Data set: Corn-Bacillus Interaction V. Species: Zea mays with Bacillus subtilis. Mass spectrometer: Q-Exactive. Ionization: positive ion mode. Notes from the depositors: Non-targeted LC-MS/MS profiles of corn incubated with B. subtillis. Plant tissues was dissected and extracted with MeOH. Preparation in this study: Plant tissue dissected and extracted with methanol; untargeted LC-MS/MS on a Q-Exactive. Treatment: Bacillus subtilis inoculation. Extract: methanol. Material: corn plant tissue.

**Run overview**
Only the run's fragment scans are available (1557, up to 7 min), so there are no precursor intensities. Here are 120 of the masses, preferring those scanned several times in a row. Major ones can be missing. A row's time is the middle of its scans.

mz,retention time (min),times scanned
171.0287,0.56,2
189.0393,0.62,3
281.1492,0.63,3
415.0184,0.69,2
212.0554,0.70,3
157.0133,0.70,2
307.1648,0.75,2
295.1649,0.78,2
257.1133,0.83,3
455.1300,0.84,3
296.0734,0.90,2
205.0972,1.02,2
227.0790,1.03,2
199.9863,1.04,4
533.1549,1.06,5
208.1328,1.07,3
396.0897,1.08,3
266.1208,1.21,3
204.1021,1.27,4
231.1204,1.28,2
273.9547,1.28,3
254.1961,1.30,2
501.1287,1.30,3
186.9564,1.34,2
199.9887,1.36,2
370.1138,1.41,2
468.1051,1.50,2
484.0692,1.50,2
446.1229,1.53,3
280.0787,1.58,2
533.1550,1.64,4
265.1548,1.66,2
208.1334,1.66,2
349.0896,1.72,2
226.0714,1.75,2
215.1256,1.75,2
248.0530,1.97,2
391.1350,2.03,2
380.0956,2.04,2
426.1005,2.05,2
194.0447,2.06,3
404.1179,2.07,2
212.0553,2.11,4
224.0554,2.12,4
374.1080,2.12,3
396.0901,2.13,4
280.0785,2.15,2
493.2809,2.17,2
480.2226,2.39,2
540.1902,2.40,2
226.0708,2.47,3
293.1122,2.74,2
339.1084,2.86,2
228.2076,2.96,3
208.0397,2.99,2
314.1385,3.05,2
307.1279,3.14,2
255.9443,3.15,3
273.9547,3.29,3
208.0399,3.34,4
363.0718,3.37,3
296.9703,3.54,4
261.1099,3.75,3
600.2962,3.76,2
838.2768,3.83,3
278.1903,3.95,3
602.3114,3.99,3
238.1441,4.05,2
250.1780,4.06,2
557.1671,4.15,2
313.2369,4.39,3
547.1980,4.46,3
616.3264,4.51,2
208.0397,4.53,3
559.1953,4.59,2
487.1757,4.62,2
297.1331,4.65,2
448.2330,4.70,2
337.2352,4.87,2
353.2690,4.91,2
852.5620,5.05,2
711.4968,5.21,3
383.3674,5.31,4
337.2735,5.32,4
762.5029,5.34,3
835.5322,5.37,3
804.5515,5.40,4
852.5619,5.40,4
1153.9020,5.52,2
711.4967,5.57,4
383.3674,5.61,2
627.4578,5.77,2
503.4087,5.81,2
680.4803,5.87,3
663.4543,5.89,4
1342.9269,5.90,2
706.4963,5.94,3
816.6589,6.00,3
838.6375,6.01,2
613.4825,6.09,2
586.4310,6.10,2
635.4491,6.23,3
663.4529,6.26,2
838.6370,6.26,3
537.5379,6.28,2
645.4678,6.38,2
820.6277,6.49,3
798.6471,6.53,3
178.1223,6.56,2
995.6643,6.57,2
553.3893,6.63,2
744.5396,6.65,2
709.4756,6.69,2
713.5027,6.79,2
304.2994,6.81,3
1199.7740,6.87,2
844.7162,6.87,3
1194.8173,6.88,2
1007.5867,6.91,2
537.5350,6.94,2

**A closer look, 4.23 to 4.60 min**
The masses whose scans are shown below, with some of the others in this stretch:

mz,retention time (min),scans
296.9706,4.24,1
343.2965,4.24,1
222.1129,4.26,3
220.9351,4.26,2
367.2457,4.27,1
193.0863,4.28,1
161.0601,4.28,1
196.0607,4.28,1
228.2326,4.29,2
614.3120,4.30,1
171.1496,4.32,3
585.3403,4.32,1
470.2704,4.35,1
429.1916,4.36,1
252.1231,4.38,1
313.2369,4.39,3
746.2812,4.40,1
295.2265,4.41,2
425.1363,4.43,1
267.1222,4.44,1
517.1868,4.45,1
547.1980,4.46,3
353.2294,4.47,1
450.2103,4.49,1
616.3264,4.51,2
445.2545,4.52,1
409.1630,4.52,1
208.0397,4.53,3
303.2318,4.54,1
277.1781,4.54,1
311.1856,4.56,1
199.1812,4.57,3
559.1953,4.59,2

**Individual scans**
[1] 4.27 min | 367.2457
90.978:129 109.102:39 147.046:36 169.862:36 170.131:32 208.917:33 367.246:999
The ion is C19H36NaO5+. Another ion of the same compound would help confirm this.

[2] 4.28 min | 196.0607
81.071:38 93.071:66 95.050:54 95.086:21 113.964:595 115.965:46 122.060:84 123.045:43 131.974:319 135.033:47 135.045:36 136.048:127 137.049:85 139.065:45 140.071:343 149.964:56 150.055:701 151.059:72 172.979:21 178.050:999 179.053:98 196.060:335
Tentative composition C9H10NO4+. This spectrum alone may not be enough to confirm it.
Possible structures for C9H9NO4 [M+H]+ (probability):
- 2-Hydroxy-7-methoxy-2H-1,4-benzoxazin-3(4H)-one, COc1ccc2c(c1)OC(O)C(=O)N2 22%
- other 78%

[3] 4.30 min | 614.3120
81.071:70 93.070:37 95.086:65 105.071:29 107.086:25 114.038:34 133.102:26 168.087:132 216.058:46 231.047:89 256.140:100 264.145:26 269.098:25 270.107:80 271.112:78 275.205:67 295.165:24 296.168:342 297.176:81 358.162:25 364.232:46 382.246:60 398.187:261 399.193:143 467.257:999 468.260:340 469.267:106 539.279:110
Likely formula C29H47N3O9S ([M+H]+, ion C29H48N3O9S+). Another ion of the same compound would help confirm this.

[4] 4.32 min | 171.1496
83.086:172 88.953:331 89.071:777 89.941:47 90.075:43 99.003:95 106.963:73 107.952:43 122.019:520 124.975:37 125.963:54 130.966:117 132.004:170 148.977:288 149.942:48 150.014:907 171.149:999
Tentative composition C9H19N2O+. This spectrum alone may not be enough to confirm it. Some main peaks are unassigned, so the spectrum may be mixed.

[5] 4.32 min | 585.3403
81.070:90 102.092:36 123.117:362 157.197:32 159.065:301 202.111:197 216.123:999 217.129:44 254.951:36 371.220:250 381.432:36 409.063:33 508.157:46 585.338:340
Peaks explained: 216.123 C10H18NO4+, 159.065 C7H11O4+, 123.117 C9H15+. Tentative composition C29H49N2O10+.

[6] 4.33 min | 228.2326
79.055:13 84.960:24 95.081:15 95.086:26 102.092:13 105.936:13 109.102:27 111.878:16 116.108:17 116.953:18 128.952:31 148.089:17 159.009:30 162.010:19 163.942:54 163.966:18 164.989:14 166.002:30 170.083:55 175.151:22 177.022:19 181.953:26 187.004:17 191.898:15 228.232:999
The ion is C14H30NO+. A better scan would help confirm this.

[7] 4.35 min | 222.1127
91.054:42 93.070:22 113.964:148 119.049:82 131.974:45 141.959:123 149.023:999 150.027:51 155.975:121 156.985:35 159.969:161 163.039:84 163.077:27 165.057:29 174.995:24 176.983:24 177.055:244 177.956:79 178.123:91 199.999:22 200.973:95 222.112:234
Tentative composition C12H16NO3+. A better scan would help confirm this.

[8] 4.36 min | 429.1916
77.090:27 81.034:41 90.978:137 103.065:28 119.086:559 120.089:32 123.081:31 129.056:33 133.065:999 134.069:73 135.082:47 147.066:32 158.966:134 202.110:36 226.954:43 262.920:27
Tentative composition C24H29O7+. Another ion of the same compound would help confirm this.

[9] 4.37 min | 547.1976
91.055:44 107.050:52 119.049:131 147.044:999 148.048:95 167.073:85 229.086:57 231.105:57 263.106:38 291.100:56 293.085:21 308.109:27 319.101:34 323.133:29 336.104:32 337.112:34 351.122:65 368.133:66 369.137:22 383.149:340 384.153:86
Likely formula C31H30O9 ([M+H]+, ion C31H31O9+).

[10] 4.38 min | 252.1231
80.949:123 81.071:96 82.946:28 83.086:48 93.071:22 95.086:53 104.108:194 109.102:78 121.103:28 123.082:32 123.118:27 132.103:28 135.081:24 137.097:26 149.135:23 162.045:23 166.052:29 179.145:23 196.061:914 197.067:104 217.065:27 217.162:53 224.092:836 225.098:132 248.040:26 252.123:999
Likely formula C13H17NO4 ([M+H]+, ion C13H18NO4+). A better scan would help confirm this.
Possible structures for C13H17NO4 [M+H]+ (probability):
- CCOC(=O)c1cc(C(=O)OCC)c(C)nc1C 25%
- other 75%

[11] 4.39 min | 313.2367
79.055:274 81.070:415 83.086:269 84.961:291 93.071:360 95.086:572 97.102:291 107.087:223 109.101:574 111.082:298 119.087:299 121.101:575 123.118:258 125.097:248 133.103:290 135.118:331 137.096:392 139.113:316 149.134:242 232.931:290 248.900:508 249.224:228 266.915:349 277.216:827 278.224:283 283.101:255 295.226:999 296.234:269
The ion is C18H33O4+. A better scan would help confirm this.

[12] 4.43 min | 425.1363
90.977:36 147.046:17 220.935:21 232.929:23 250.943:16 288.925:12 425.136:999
The ion is C22H26KO6+. Another ion of the same compound would help confirm this.

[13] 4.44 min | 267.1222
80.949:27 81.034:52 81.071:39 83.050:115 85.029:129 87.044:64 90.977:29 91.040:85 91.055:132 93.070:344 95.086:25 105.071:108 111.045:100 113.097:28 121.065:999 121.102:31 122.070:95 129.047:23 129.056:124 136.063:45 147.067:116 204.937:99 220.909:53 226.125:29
The ion is C14H19O5+. A better scan would help confirm this.

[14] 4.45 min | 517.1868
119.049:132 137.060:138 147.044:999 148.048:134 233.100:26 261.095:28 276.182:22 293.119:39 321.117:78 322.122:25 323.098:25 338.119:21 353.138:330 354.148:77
Fragment formulas: 353.138 C21H21O5+, 147.044 C9H7O2+, 137.060 C8H9O2+, 119.049 C8H7O+. Tentative composition C30H29O8+.

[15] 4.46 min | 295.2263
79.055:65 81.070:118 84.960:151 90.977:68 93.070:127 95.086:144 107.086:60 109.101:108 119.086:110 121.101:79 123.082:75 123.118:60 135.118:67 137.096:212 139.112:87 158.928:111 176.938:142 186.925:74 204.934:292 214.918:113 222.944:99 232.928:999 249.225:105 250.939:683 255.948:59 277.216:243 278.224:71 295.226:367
Fragments: 277.216 C18H29O2+, 137.096 C9H13O+, 95.086 C7H11+, 93.070 C7H9+. Tentative composition C18H31O3+. Some main peaks are unassigned, so the spectrum may be mixed.

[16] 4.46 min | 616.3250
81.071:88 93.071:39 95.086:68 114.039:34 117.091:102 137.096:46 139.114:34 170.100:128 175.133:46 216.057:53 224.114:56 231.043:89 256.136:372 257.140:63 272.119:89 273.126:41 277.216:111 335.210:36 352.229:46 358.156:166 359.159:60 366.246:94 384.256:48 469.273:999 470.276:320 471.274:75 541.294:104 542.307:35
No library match. No confident formula. Precursor loses C2H5NO2 to 541.294. Fragments with one fitting formula: 117.091 C6H13O2+, 95.086 C7H11+.

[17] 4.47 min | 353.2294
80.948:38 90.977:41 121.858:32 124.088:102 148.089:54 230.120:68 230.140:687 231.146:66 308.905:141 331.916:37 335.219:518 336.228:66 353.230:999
Tentative composition C18H34NaO5+.

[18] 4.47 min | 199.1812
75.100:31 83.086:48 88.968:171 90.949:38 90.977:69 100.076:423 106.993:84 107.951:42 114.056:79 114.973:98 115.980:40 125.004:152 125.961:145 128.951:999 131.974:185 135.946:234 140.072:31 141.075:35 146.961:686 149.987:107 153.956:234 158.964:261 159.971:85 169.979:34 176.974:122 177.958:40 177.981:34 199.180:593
Tentative composition C11H23N2O+. This spectrum alone may not be enough to confirm it. Some main peaks are unassigned, so the spectrum may be mixed.

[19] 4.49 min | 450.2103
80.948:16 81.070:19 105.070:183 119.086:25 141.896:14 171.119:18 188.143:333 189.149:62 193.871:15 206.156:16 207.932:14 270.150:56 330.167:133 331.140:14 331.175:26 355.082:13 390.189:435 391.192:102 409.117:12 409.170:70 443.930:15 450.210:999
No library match. No confident formula. Precursor loses C2H4O2 to 390.189. Fragments with one fitting formula: 105.070 C8H9+.

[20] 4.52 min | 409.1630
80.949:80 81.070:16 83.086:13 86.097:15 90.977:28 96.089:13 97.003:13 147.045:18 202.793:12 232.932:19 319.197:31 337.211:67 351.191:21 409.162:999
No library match. No confident formula. Fragments with one fitting formula: 86.097 C5H12N+, 81.070 C6H9+.

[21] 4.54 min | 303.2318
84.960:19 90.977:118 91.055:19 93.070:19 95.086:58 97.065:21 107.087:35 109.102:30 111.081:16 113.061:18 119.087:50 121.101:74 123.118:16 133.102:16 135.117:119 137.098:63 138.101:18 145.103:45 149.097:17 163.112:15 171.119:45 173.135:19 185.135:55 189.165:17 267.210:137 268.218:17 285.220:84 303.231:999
Peaks explained: 285.220 C20H29O+, 267.210 C20H27+, 135.117 C10H15+. The ion is C20H31O2+.

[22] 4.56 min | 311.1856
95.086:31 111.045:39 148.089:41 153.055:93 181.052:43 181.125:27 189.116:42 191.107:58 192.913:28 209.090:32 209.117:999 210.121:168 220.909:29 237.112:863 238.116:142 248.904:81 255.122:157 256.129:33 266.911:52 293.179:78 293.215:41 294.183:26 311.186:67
Likely formula C17H26O5 ([M+H]+, ion C17H27O5+).

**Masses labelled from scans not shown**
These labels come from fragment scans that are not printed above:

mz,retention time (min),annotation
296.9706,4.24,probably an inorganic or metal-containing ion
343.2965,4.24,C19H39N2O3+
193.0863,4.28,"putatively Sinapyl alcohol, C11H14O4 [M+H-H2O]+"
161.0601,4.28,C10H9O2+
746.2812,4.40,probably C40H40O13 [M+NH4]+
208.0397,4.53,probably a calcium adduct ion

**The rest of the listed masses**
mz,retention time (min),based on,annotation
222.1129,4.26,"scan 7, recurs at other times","tentatively C12H16NO3+ (perhaps background, or a peak's tail)"
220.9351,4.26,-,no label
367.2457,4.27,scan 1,probably C19H36NaO5+
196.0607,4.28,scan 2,tentatively C9H10NO4+
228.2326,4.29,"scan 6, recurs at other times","probably C14H30NO+ (perhaps background, or a peak's tail)"
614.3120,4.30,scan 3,probably C29H47N3O9S [M+H]+
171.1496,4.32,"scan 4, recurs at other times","tentatively C9H19N2O+ (the spectrum may be mixed) (perhaps background, or a peak's tail)"
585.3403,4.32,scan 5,tentatively C29H49N2O10+
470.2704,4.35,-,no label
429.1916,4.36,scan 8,tentatively C24H29O7+
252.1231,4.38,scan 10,probably C13H17NO4 [M+H]+
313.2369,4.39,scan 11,probably C18H33O4+
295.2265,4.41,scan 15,tentatively C18H31O3+ (the spectrum may be mixed)
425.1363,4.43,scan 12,probably C22H26KO6+
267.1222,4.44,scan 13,probably C14H19O5+
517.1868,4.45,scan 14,tentatively C30H29O8+
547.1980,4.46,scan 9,probably C31H30O9 [M+H]+
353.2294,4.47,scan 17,tentatively C18H34NaO5+
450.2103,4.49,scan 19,no label
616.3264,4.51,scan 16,no label
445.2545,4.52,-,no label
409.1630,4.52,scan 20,no label
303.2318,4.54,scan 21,probably C20H31O2+
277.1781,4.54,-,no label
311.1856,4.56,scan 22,probably C17H26O5 [M+H]+
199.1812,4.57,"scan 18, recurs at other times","tentatively C11H23N2O+ (the spectrum may be mixed) (perhaps background, or a peak's tail)"
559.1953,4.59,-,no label